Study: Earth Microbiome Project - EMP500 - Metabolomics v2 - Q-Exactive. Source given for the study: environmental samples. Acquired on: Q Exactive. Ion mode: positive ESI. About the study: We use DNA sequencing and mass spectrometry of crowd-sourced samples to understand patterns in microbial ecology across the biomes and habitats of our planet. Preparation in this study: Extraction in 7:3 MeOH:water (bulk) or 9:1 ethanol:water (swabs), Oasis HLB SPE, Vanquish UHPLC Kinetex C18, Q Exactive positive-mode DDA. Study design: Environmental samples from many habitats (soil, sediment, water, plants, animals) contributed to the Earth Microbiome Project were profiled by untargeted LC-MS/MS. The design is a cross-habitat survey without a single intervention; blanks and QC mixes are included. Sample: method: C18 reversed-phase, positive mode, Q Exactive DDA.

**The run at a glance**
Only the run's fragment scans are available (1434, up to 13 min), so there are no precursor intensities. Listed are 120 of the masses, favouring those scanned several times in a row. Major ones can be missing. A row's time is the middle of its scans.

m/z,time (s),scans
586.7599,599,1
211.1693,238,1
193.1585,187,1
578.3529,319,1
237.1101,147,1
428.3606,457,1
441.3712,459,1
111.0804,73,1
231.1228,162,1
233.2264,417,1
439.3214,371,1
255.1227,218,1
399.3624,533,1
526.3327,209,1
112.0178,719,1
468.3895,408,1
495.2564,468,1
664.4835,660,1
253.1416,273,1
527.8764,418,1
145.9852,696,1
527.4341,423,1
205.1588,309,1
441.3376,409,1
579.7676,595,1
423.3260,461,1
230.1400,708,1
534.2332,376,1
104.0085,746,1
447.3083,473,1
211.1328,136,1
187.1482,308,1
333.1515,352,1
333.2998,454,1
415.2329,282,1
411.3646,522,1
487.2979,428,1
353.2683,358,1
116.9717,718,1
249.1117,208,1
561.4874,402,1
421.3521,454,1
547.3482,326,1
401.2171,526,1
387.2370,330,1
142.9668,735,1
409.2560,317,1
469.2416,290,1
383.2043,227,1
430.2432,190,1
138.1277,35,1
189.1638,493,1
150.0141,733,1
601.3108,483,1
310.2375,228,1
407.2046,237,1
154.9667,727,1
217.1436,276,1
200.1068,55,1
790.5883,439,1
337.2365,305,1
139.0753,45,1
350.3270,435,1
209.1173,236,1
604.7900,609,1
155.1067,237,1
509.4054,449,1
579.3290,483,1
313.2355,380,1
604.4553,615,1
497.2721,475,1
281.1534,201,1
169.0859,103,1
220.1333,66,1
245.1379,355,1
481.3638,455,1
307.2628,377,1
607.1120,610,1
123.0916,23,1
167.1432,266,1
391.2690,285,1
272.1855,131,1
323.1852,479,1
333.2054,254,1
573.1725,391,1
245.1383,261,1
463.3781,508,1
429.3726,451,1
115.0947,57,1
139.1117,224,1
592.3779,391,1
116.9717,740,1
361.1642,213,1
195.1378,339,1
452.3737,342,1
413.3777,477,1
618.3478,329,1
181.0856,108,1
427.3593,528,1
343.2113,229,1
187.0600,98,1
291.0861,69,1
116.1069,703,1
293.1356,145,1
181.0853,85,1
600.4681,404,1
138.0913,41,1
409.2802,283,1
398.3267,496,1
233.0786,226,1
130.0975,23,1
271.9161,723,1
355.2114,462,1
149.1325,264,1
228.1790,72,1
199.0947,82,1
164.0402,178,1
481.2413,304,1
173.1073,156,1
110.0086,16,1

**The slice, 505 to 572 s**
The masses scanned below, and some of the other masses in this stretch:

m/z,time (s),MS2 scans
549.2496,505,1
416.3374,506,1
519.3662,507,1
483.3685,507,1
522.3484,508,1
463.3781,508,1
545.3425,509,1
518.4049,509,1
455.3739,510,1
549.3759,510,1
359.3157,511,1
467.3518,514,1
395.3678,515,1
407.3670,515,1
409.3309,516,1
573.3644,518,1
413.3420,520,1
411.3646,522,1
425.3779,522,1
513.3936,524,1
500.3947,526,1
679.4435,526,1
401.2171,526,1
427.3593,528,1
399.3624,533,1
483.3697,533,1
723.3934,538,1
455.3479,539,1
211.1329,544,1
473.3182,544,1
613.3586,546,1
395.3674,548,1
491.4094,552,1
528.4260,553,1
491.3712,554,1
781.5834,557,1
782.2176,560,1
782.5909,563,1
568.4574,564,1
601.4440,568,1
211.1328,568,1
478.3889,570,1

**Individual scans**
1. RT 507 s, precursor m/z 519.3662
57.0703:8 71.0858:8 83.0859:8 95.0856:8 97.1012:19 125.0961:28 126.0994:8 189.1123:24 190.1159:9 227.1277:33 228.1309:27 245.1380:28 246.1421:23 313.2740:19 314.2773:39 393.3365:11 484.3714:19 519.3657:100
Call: Fragments with one fitting formula: 125.0961 C8H13O+, 97.1012 C7H13+, 95.0856 C7H11+, 83.0859 C6H11+, 71.0858 C5H11+, 57.0703 C4H9+.

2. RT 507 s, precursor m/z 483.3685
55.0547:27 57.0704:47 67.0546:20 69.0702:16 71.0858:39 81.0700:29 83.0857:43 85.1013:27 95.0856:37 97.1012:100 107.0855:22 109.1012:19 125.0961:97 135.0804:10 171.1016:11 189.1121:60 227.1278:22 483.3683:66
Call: Tentative composition C28H51O6+. Another ion of the same compound would help confirm this.
Peak assignments:
  55.0547: C4H7+
  57.0704: C4H9+
  67.0546: C5H7+
  69.0702: C5H9+
  71.0858: C5H11+
  81.0700: C6H9+
  83.0857: C6H11+
  85.1013: C6H13+
  95.0856: C7H11+
  97.1012: C7H13+
  107.0855: C8H11+
  109.1012: C8H13+
  125.0961: C8H13O+
  135.0804: C9H11O+
  171.1016: C9H15O3+
  189.1121: C9H17O4+
  227.1278: C12H19O4+
  483.3683: precursor

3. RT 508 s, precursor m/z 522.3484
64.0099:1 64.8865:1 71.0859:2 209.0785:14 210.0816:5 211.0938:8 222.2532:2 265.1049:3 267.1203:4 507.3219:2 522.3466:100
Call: Ion C28H50NaO7+, likely [M+Na]+ of C28H50O7; structure open. What was isolated is the M+1 isotope of that ion.

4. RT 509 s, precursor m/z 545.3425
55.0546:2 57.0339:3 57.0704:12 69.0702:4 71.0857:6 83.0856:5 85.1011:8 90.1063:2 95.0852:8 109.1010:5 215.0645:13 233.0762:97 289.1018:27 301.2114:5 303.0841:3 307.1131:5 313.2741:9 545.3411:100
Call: Fragments with one fitting formula: 109.1010 C8H13+, 95.0852 C7H11+, 85.1011 C6H13+, 71.0857 C5H11+, 57.0704 C4H9+.

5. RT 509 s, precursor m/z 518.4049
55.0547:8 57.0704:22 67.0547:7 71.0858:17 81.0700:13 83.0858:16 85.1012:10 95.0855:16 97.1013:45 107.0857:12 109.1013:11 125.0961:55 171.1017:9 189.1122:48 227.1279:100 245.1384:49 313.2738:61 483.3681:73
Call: Tentative composition C28H56NO7+.
Peak assignments:
  55.0547: C4H7+
  57.0704: C4H9+
  67.0547: C5H7+
  71.0858: C5H11+
  81.0700: C6H9+
  83.0858: C6H11+
  85.1012: C6H13+
  95.0855: C7H11+
  97.1013: C7H13+
  107.0857: C8H11+
  109.1013: C8H13+
  125.0961: C8H13O+
  171.1017: C9H15O3+
  189.1122: C9H17O4+
  227.1279: C12H19O4+
  245.1384: C12H21O5+
  313.2738: C19H37O3+
  483.3681: C28H51O6+ loss of H2O + NH3

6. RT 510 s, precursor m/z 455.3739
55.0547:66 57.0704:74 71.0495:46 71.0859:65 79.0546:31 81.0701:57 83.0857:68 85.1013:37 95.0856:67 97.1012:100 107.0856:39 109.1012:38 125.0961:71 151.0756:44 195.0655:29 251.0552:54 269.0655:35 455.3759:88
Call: Candidate ion formulas, none certain: C27H51O5+, score 0.68. If right, neutral C27H50O5, [M+H]+. If C27H51O5+: fragment formulas: 151.0756 C9H11O2+, 125.0961 C8H13O+, 109.1012 C8H13+, 107.0856 C8H11+, 97.1012 C7H13+, 95.0856 C7H11+, 85.1013 C6H13+, 83.0857 C6H11+, 81.0701 C6H9+, 79.0546 C6H7+, 71.0859 C5H11+, 71.0495 C4H7O+, 57.0704 C4H9+, 55.0547 C4H7+.

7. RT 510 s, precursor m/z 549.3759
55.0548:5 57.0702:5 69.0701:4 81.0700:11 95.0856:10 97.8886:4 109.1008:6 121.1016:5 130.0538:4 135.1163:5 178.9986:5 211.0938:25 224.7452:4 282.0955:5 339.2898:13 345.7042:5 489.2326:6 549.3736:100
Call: Tentative composition C30H54NaO7+.
Peak assignments:
  55.0548: C4H7+
  57.0702: C4H9+
  69.0701: C5H9+
  81.0700: C6H9+
  95.0856: C7H11+
  109.1008: C8H13+
  135.1163: C10H15+
  211.0938: C9H16NaO4+
  339.2898: C21H39O3+
  549.3736: precursor

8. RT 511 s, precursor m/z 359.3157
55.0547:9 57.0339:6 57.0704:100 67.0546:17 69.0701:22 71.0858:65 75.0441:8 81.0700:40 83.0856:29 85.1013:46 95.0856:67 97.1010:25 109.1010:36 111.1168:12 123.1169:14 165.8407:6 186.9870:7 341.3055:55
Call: MG 18:0, C21H42O4, [M+H]+ (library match).
Peak assignments:
  55.0547: C4H7+
  57.0339: C3H5O+
  57.0704: C4H9+
  67.0546: C5H7+
  69.0701: C5H9+
  71.0858: C5H11+
  75.0441: C3H7O2+
  81.0700: C6H9+
  83.0856: C6H11+
  85.1013: C6H13+
  95.0856: C7H11+
  97.1010: C7H13+
  109.1010: C8H13+
  111.1168: C8H15+
  123.1169: C9H15+
  341.3055: C21H41O3+ loss of H2O

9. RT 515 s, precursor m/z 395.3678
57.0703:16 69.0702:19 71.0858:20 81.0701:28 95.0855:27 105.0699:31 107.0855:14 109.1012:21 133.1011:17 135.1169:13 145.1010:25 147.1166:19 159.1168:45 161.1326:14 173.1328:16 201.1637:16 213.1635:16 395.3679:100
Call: Ion C29H47+, likely [M+H-2H2O]+ of C29H50O2; structure open. Likely class: Steroids and steroid derivatives.
Peak assignments:
  57.0703: C4H9+
  69.0702: C5H9+
  71.0858: C5H11+
  81.0701: C6H9+
  95.0855: C7H11+
  105.0699: C8H9+
  107.0855: C8H11+
  109.1012: C8H13+
  133.1011: C10H13+
  135.1169: C10H15+
  145.1010: C11H13+
  147.1166: C11H15+
  159.1168: C12H15+
  161.1326: C12H17+
  173.1328: C13H17+
  201.1637: C15H21+
  213.1635: C16H21+
  395.3679: precursor

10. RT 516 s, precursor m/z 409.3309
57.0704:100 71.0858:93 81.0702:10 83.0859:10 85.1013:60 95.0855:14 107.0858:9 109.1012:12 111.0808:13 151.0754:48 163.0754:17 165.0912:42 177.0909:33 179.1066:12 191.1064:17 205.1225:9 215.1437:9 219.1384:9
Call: Composition C25H45O4+; not identified further. A better scan would help confirm this.
Peak assignments:
  57.0704: C4H9+
  71.0858: C5H11+
  81.0702: C6H9+
  83.0859: C6H11+
  85.1013: C6H13+
  95.0855: C7H11+
  107.0858: C8H11+
  109.1012: C8H13+
  111.0808: C7H11O+
  151.0754: C9H11O2+
  163.0754: C10H11O2+
  165.0912: C10H13O2+
  177.0909: C11H13O2+
  179.1066: C11H15O2+
  191.1064: C12H15O2+
  205.1225: C13H17O2+
  215.1437: C15H19O+
  219.1384: C14H19O2+

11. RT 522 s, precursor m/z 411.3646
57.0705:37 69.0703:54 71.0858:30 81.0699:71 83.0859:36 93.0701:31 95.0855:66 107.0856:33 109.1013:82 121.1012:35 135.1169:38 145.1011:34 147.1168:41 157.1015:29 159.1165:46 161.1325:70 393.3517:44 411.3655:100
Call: Fragments with one fitting formula: 161.1325 C12H17+, 159.1165 C12H15+, 157.1015 C12H13+, 147.1168 C11H15+, 145.1011 C11H13+, 135.1169 C10H15+, 109.1013 C8H13+, 107.0856 C8H11+, 95.0855 C7H11+, 93.0701 C7H9+, 83.0859 C6H11+, 81.0699 C6H9+, 71.0858 C5H11+, 69.0703 C5H9+.

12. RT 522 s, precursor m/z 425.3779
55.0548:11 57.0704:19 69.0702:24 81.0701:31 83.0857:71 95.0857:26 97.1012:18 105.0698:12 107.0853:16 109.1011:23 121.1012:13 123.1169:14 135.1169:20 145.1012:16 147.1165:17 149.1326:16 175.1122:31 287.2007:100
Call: Composition C30H49O+; not identified further. Likely class: Steroids and steroid derivatives.
Peak assignments:
  55.0548: C4H7+
  57.0704: C4H9+
  69.0702: C5H9+
  81.0701: C6H9+
  83.0857: C6H11+
  95.0857: C7H11+
  97.1012: C7H13+
  105.0698: C8H9+
  107.0853: C8H11+
  109.1011: C8H13+
  123.1169: C9H15+
  135.1169: C10H15+
  145.1012: C11H13+
  147.1165: C11H15+
  149.1326: C11H17+
  175.1122: C12H15O+

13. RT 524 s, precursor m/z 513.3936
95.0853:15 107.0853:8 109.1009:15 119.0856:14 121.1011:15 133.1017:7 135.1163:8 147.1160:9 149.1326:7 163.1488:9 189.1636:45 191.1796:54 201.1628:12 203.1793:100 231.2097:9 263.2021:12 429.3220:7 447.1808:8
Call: Composition C33H53O4+; not identified further.
Peak assignments:
  95.0853: C7H11+
  107.0853: C8H11+
  109.1009: C8H13+
  119.0856: C9H11+
  133.1017: C10H13+
  135.1163: C10H15+
  147.1160: C11H15+
  149.1326: C11H17+
  163.1488: C12H19+
  189.1636: C14H21+
  191.1796: C14H23+
  201.1628: C15H21+
  203.1793: C15H23+
  231.2097: C17H27+

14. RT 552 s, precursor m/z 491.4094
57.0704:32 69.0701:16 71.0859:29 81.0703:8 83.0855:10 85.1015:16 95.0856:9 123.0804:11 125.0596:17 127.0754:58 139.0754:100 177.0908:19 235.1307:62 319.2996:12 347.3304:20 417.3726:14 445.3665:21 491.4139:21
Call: Composition C31H55O4+; not identified further.
Peak assignments:
  57.0704: C4H9+
  69.0701: C5H9+
  71.0859: C5H11+
  81.0703: C6H9+
  83.0855: C6H11+
  85.1015: C6H13+
  95.0856: C7H11+
  123.0804: C8H11O+
  125.0596: C7H9O2+
  127.0754: C7H11O2+
  139.0754: C8H11O2+
  177.0908: C11H13O2+
  319.2996: C22H39O+
  347.3304: C24H43O+
  417.3726: C28H49O2+ loss of C3H6O2
  445.3665: C29H49O3+ loss of C2H6O
  491.4139: precursor

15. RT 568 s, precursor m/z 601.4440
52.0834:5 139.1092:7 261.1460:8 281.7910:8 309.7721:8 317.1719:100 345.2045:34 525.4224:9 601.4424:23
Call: Candidate ion formulas, none certain: C35H62NaO6+, score 0.19.

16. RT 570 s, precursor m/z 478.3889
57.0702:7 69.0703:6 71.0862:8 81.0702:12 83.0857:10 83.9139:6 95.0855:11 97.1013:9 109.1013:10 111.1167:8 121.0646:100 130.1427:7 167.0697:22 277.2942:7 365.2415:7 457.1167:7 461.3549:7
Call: Ion C29H52NO4+, likely [M+NH4]+ of C29H48O4; structure open.
Peak assignments:
  57.0702: C4H9+
  69.0703: C5H9+
  71.0862: C5H11+
  81.0702: C6H9+
  83.0857: C6H11+
  95.0855: C7H11+
  97.1013: C7H13+
  109.1013: C8H13+
  111.1167: C8H15+
  121.0646: C8H9O+
  167.0697: C9H11O3+

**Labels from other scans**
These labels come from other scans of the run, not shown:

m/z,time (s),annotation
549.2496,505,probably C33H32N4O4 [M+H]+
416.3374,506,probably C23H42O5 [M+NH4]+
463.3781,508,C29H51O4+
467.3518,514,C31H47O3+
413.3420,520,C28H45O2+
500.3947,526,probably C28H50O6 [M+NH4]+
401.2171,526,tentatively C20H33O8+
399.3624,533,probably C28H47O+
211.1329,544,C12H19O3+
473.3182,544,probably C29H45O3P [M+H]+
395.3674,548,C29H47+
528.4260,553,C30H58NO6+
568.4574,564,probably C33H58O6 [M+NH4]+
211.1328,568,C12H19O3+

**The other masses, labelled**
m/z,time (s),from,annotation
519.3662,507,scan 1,unlabelled
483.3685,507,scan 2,tentatively C28H51O6+
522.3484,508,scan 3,perhaps an isotope peak of C28H50NaO7+
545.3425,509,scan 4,unlabelled
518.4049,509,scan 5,tentatively C28H56NO7+
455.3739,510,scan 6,unlabelled
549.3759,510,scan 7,tentatively C30H54NaO7+
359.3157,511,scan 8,"putatively MG 18:0, C21H42O4 [M+H]+"
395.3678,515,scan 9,probably C29H50O2 [M+H-2H2O]+
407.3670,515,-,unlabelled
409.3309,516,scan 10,probably C25H45O4+
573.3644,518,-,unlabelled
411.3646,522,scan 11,unlabelled
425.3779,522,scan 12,C30H49O+
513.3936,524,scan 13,C33H53O4+
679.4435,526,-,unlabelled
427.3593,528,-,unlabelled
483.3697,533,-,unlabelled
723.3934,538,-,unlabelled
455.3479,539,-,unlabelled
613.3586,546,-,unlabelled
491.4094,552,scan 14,C31H55O4+
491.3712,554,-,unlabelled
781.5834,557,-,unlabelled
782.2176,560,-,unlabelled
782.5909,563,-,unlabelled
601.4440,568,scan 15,unlabelled
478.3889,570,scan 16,probably C29H48O4 [M+NH4]+